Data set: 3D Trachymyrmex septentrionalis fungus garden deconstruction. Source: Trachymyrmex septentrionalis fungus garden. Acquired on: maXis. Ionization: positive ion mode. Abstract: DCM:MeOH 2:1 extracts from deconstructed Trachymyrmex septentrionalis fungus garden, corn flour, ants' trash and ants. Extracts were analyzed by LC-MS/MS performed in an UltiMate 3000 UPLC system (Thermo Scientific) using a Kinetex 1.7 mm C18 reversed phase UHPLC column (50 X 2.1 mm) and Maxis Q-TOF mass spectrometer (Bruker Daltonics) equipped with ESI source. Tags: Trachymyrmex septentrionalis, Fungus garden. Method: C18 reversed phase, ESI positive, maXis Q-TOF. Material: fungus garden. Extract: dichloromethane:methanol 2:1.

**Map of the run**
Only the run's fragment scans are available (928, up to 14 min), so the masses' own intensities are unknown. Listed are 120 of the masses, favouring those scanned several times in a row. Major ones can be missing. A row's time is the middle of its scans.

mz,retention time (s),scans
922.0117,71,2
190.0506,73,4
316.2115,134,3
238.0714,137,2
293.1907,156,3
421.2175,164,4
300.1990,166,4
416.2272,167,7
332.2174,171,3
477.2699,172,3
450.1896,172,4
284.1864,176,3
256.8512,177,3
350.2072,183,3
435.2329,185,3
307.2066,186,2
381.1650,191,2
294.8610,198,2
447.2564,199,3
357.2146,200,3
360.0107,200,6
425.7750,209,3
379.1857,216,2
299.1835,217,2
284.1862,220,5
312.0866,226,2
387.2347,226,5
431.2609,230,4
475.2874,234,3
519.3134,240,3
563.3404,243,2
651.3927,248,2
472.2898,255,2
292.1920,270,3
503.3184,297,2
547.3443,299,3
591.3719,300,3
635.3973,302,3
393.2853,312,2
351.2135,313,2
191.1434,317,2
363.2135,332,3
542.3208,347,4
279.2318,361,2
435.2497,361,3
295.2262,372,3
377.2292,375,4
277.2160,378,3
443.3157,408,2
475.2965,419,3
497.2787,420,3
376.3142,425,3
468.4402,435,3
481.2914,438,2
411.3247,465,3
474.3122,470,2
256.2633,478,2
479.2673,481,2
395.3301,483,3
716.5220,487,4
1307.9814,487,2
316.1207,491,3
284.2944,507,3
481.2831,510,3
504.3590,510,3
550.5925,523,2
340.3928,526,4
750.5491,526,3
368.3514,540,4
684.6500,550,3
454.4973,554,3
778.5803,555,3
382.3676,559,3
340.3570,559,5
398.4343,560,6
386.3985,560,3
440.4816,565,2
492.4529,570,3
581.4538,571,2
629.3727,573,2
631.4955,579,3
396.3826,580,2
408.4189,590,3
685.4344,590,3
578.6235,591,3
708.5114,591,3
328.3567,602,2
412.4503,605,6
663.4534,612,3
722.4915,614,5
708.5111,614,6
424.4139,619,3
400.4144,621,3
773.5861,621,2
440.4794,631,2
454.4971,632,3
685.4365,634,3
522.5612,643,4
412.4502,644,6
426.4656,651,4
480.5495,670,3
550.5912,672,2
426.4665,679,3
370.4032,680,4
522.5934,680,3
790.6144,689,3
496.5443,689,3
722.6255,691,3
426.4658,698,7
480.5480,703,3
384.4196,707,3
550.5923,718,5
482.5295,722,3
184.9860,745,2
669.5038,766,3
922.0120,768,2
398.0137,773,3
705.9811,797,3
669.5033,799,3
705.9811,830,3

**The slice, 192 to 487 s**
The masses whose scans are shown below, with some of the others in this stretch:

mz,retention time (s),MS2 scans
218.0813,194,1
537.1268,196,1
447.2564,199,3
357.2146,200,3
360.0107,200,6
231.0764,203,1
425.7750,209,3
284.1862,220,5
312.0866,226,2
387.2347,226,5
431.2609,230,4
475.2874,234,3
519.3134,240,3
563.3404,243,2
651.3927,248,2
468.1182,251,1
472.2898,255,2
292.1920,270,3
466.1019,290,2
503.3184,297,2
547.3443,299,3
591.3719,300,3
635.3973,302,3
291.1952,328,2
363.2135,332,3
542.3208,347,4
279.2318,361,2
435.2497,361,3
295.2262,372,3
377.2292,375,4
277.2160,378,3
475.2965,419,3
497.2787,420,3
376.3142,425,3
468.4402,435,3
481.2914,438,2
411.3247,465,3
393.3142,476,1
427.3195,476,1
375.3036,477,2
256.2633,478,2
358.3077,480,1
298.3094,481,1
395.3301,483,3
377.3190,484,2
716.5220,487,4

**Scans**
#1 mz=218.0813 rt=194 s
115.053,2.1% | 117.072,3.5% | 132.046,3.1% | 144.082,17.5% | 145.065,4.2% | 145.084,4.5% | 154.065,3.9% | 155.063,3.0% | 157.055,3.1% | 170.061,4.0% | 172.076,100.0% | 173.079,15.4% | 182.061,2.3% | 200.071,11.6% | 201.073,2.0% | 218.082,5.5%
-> Ion C12H12NO3+, likely [M+H]+ of C12H11NO3; structure open. Estimated probability 0.94.
Peak assignments: 144.082 C10H10N+ loss of C2H2O3 | 145.065 C10H9O+ loss of C2H3NO2 | 172.076 C11H10NO+ loss of CH2O2 | 200.071 C12H10NO2+ loss of H2O | 218.082 C12H12NO3+ (precursor)

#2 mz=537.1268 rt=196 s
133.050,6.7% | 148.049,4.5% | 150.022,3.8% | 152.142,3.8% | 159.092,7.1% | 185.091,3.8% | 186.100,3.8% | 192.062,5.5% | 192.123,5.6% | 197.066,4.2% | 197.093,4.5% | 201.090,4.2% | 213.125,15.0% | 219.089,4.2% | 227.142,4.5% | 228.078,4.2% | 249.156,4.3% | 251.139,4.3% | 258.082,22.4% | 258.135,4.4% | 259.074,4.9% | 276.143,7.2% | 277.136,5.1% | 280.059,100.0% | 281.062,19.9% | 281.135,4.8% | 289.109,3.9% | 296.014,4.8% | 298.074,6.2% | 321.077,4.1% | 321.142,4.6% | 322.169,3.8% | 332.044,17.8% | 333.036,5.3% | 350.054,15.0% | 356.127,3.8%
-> Ion C28H22N2NaO8+, likely [2M+Na]+ of C14H11NO4; structure open. Another ion of the same compound would help confirm this. Estimated probability 0.91.
Peak assignments: 133.050 C5H9O4+ | 159.092 C10H11N2+ | 197.093 C9H13N2O3+ | 219.089 C13H12N2Na+ | 228.078 C15H11NNa+ | 259.074 C16H12NaO2+ | 277.136 C18H17N2O+ | 280.059 C14H11NNaO4+ | 298.074 C16H12NO5+ | 321.077 C19H13O5+ | 321.142 C23H17N2+

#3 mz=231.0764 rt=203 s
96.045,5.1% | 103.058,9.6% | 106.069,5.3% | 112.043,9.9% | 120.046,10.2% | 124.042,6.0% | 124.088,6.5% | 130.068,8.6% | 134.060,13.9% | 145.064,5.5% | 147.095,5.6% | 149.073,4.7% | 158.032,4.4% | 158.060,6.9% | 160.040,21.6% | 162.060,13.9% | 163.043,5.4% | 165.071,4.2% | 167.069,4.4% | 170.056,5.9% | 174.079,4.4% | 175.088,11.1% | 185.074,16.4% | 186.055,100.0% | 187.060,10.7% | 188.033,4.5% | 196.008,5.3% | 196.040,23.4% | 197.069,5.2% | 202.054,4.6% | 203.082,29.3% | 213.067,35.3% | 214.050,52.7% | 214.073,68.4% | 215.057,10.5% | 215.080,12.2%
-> Ion C12H11N2O3+, likely [M+H]+ of C12H10N2O3; structure open. Estimated probability 0.93.
Possible structures for C12H10N2O3 [M+H]+ (probability): 2-amino-5-(2-hydroxyanilino)cyclohexa-2,5-diene-1,4-dione, NC1=CC(=O)C(Nc2ccccc2O)=CC1=O: 0.18 | 4,6-diaminodibenzofuran-2,8-diol, Nc1cc(O)cc2c1oc1c(N)cc(O)cc12: 0.07 | 2-amino-5-(3-hydroxyanilino)cyclohexa-2,5-diene-1,4-dione, NC1=CC(=O)C(Nc2cccc(O)c2)=CC1=O: 0.06 | 2,8-diaminodibenzofuran-4,6-diol, Nc1cc(O)c2oc3c(O)cc(N)cc3c2c1: 0.04 | none of these: 0.65
Peak assignments: 96.045 C5H6NO+ loss of C7H5NO2 | 134.060 C8H8NO+ loss of C4H3NO2 | 158.060 C10H8NO+ loss of C2H3NO2 | 160.040 C9H6NO2+ loss of C3H5NO | 175.088 C10H11N2O+ loss of C2O2 | 186.055 C11H8NO2+ loss of CH3NO | 203.082 C11H11N2O2+ loss of CO | 213.067 C12H9N2O2+ loss of H2O | 214.050 C12H8NO3+ loss of NH3 | 214.073 C12H10N2O2+• | 215.057 C12H9NO3+•

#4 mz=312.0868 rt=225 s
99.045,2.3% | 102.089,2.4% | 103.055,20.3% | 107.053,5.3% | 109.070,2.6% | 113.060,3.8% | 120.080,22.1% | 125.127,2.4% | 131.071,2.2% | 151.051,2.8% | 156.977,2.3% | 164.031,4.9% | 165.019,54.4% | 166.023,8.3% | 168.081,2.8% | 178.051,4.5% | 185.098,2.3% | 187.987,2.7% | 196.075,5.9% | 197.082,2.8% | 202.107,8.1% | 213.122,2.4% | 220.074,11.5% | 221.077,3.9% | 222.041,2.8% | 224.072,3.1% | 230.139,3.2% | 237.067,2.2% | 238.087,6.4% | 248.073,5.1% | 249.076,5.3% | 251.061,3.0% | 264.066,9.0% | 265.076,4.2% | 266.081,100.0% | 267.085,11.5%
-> Ion C17H14NO5+, likely [M+H]+ of C17H13NO5; structure open. Estimated probability 0.93.
Peak assignments: 103.055 C8H7+ | 165.019 C8H5O4+ loss of C9H9NO | 178.051 C9H8NO3+ loss of C8H6O2 | 196.075 C13H10NO+ loss of C4H4O4 | 238.087 C15H12NO2+ loss of C2H2O3 | 248.073 C16H10NO2+ loss of CH2O2 + H2O | 264.066 C16H10NO3+ loss of CH4O2 | 266.081 C16H12NO3+ loss of CH2O2

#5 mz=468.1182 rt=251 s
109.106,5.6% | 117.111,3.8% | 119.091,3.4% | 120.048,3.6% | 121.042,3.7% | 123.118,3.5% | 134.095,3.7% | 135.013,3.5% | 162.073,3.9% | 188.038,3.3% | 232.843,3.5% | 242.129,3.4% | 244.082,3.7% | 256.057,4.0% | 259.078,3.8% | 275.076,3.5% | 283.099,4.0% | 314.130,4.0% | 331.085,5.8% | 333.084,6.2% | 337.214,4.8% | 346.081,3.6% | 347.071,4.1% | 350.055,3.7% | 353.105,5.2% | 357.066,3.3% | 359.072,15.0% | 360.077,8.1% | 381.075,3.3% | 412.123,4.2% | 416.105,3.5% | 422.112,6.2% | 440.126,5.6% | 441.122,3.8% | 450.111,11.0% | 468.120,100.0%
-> Formula only (level 4): ion C24H15FN7O3+; adduct uncertain.
Peak assignments: 331.085 C18H11N4O3+ loss of C6H4FN3 | 412.123 C23H15FN5O2+ loss of CN2O | 422.112 C23H14N6O3+• | 440.126 C23H15FN7O2+ loss of CO | 450.111 C24H13FN7O2+ loss of H2O | 468.120 C24H15FN7O3+ (precursor)

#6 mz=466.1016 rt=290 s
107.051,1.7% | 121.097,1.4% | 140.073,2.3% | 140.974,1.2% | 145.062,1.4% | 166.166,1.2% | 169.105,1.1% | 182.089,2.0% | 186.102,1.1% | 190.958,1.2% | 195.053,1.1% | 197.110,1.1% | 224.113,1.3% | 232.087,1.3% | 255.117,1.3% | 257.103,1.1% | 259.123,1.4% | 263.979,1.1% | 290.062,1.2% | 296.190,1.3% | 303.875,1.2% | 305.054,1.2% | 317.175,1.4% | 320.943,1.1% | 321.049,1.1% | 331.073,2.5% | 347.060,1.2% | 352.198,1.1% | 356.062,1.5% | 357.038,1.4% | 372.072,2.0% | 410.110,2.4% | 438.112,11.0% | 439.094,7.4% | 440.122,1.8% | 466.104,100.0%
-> Neutral losses: HCN to 439.094. Low-mass fragments fit 121.097 C4H13N2O2+.

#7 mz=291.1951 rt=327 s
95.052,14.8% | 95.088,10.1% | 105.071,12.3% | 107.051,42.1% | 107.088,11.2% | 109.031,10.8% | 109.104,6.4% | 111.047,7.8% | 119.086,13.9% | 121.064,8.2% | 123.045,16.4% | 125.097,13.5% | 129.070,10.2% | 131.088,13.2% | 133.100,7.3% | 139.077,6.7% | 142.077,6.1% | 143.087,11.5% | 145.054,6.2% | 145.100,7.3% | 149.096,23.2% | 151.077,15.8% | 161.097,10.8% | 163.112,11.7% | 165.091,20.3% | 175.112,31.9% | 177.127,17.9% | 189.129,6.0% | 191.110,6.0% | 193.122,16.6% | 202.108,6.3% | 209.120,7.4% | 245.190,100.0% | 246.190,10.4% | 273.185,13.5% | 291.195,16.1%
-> The ion is C18H27O3+. Estimated probability 0.99.
Peak assignments: 105.071 C8H9+ loss of C10H18O3 | 119.086 C9H11+ loss of C9H16O3 | 121.064 C8H9O+ loss of C10H18O2 | 123.045 C7H7O2+ loss of C11H20O | 125.097 C8H13O+ loss of C10H14O2 | 129.070 C10H9+ loss of C8H18O3 | 143.087 C11H11+ loss of C7H16O3 | 149.096 C10H13O+ loss of C8H14O2 | 151.077 C9H11O2+ loss of C9H16O | 161.097 C11H13O+ loss of C7H14O2 | 163.112 C11H15O+ loss of C7H12O2 | 165.091 C10H13O2+ loss of C8H14O | 175.112 C12H15O+ loss of C6H12O2 | 177.127 C12H17O+ loss of C6H10O2 | 189.129 C13H17O+ loss of C5H10O2 | 193.122 C12H17O2+ loss of C6H10O | 245.190 C17H25O+ loss of CH2O2 | 273.185 C18H25O2+ loss of H2O | 291.195 C18H27O3+ (precursor)

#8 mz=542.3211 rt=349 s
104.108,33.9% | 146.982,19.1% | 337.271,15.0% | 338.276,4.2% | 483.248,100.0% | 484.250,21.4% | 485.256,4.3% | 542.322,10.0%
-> The ion is C26H50NNaO7P+. Estimated probability 0.99. Class: Glycerophospholipids.
Peak assignments: 104.108 C5H14NO+ | 146.982 C2H5NaO4P+ | 337.271 C19H38NaO3+ | 483.248 C23H41NaO7P+ loss of C3H9N | 542.322 C26H50NNaO7P+ (precursor)

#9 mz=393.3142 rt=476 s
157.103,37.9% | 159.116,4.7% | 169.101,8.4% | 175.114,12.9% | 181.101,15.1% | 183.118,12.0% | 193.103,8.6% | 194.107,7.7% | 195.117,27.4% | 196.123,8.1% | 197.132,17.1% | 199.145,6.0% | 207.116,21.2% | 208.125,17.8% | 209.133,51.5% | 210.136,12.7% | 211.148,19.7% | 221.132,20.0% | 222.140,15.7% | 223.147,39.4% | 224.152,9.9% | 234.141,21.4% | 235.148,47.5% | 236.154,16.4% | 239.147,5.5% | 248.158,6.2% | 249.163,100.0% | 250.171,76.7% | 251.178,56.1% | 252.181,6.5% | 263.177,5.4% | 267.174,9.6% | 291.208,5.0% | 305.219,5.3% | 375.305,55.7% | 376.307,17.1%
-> Ion formula probably C28H41O+. Estimated probability 0.86.
Peak assignments: 157.103 C12H13+ | 169.101 C13H13+ | 181.101 C14H13+ | 183.118 C14H15+ | 195.117 C15H15+ loss of C13H26O | 197.132 C15H17+ loss of C13H24O | 208.125 C16H16+• | 209.133 C16H17+ loss of C12H24O | 211.148 C16H19+ loss of C12H22O | 221.132 C17H17+ loss of C11H24O | 222.140 C17H18+• | 223.147 C17H19+ loss of C11H22O | 234.141 C18H18+• | 235.148 C18H19+ loss of C10H22O | 249.163 C19H21+ loss of C9H20O | 250.171 C19H22+• | 267.174 C19H23O+ loss of C9H18 | 375.305 C28H39+ loss of H2O

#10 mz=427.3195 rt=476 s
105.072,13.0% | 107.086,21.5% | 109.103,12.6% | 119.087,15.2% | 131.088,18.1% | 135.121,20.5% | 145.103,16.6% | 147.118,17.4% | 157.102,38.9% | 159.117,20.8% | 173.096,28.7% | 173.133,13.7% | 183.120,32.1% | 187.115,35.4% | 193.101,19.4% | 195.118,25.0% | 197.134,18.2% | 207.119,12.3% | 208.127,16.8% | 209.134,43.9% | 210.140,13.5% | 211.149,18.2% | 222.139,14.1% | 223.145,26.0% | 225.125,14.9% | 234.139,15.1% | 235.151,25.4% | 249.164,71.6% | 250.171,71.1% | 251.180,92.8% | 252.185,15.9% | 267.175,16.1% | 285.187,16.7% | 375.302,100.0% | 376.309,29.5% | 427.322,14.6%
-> Ion formula probably C28H43O3+.

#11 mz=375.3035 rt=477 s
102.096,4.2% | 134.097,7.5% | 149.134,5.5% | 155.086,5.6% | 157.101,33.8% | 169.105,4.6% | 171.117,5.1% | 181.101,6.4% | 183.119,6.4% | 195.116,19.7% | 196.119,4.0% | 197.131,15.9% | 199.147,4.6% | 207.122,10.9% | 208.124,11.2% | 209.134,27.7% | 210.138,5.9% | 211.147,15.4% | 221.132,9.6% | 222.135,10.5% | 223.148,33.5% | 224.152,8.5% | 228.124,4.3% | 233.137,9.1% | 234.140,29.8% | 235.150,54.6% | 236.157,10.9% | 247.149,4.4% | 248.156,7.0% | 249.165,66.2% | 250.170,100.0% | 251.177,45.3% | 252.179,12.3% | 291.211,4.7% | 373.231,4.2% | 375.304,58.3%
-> Ion formula probably C28H39+. Possibly formed in the source. Estimated probability 0.83.
Peak assignments: 155.086 C12H11+ | 157.101 C12H13+ | 171.117 C13H15+ | 181.101 C14H13+ loss of C14H26 | 195.116 C15H15+ loss of C13H24 | 209.134 C16H17+ loss of C12H22 | 221.132 C17H17+ loss of C11H22 | 223.148 C17H19+ loss of C11H20 | 234.140 C18H18+• | 235.150 C18H19+ loss of C10H20 | 236.157 C18H20+• | 247.149 C19H19+ loss of C9H20 | 249.165 C19H21+ loss of C9H18 | 291.211 C22H27+ loss of C6H12 | 375.304 C28H39+ (precursor)

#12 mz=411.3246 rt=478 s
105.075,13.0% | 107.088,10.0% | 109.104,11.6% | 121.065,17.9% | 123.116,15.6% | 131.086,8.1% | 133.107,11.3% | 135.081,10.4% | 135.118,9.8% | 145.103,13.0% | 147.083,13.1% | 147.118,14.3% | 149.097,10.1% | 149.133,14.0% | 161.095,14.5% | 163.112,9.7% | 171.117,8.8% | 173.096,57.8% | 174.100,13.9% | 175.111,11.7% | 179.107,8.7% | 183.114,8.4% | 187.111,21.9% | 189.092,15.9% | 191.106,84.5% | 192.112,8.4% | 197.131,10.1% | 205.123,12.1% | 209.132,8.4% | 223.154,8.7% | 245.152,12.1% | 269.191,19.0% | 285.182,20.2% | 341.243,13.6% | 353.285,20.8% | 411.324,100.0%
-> Candidate ion formulas, none certain: C28H43O2+, score 0.72. Under C28H43O2+: fragments: 353.285 C25H37O+, 269.191 C19H25O+, 209.132 C16H17+, 205.123 C13H17O2+, 191.106 C12H15O2+, 189.092 C12H13O2+, 187.111 C13H15O+, 179.107 C11H15O2+, 175.111 C12H15O+, 173.096 C12H13O+, 171.117 C13H15+, 163.112 C11H15O+, 149.133 C11H17+, 149.097 C10H13O+, 147.118 C11H15+, 135.118 C10H15+, 135.081 C9H11O+, 131.086 C10H11+, 123.116 C9H15+, 121.065 C8H9O+.

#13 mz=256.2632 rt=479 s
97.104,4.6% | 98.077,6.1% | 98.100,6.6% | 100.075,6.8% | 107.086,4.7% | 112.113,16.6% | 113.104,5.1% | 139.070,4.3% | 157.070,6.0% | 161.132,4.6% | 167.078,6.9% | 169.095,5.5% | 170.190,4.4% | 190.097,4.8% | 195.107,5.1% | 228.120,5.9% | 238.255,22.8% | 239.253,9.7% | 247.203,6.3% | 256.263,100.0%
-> The ion is C16H34NO+.

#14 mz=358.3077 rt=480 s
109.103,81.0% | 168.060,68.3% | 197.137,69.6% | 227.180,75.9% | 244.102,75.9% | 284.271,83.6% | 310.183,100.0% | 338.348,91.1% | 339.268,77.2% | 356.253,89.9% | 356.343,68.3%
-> Ion formula probably C22H41NNaO+. Another ion of the same compound would help confirm this.

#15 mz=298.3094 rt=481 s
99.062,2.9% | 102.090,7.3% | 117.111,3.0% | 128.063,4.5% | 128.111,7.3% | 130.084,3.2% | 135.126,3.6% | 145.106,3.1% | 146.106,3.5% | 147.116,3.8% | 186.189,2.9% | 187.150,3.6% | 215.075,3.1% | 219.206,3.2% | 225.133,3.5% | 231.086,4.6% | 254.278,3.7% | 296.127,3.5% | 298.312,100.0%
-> The ion is C19H40NO+. This scan alone may not settle the call.

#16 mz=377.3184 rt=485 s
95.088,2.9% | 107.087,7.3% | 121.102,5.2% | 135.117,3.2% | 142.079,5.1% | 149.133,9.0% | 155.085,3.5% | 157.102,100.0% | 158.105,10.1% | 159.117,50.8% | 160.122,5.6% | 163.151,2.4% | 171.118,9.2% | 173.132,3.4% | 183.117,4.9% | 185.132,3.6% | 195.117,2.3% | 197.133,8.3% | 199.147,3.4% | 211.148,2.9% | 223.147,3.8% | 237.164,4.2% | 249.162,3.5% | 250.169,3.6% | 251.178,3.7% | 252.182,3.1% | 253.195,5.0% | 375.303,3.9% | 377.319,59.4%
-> Ion formula probably C28H41+. Estimated probability 0.75.
Peak assignments: 107.087 C8H11+ | 121.102 C9H13+ | 149.133 C11H17+ | 157.102 C12H13+ | 159.117 C12H15+ | 171.118 C13H15+ | 183.117 C14H15+ loss of C14H26 | 197.133 C15H17+ loss of C13H24 | 237.164 C18H21+ loss of C10H20 | 253.195 C19H25+ loss of C9H16 | 377.319 C28H41+ (precursor)

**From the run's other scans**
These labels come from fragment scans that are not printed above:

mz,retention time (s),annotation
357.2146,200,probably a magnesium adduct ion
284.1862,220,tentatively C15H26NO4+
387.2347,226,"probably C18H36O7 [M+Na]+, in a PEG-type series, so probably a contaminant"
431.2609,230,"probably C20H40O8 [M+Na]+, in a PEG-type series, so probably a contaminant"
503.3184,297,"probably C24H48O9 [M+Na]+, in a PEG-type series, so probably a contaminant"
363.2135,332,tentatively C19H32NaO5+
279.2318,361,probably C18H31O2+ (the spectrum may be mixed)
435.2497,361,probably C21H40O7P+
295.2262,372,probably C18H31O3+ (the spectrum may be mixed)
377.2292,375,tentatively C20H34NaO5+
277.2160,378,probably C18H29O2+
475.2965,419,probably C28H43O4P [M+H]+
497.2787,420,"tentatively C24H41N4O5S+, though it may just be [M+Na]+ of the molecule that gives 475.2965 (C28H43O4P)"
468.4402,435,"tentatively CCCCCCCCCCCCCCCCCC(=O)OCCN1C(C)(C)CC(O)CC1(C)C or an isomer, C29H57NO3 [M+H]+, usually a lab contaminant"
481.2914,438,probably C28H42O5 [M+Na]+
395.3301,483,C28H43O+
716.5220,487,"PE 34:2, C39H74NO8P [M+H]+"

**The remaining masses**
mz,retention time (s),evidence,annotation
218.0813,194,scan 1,probably C12H11NO3 [M+H]+
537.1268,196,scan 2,probably C14H11NO4 [2M+Na]+
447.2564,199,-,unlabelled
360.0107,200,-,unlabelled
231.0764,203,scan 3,probably C12H10N2O3 [M+H]+
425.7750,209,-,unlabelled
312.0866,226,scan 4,probably C17H13NO5 [M+H]+
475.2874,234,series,"likely an ethoxylated polymer, in a series with steps of C2H4O"
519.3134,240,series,"likely an ethoxylated polymer, in a series with steps of C2H4O"
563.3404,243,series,"likely an ethoxylated polymer, in a series with steps of C2H4O"
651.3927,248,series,"likely an ethoxylated polymer, in a series with steps of C2H4O"
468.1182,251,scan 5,C24H15FN7O3+
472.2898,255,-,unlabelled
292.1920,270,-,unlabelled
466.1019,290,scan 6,unlabelled
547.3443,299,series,"likely an ethoxylated polymer, in a series with steps of C2H4O"
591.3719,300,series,"likely an ethoxylated polymer, in a series with steps of C2H4O"
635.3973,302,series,"likely an ethoxylated polymer, in a series with steps of C2H4O"
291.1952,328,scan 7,C18H27O3+
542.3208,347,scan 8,C26H50NNaO7P+
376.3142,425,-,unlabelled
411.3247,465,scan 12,unlabelled
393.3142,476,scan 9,tentatively C28H41O+
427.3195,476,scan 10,tentatively C28H43O3+
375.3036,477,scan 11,tentatively C28H39+
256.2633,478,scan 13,probably C16H34NO+
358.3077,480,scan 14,tentatively C22H41NNaO+
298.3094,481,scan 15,probably C19H40NO+
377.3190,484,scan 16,tentatively C28H41+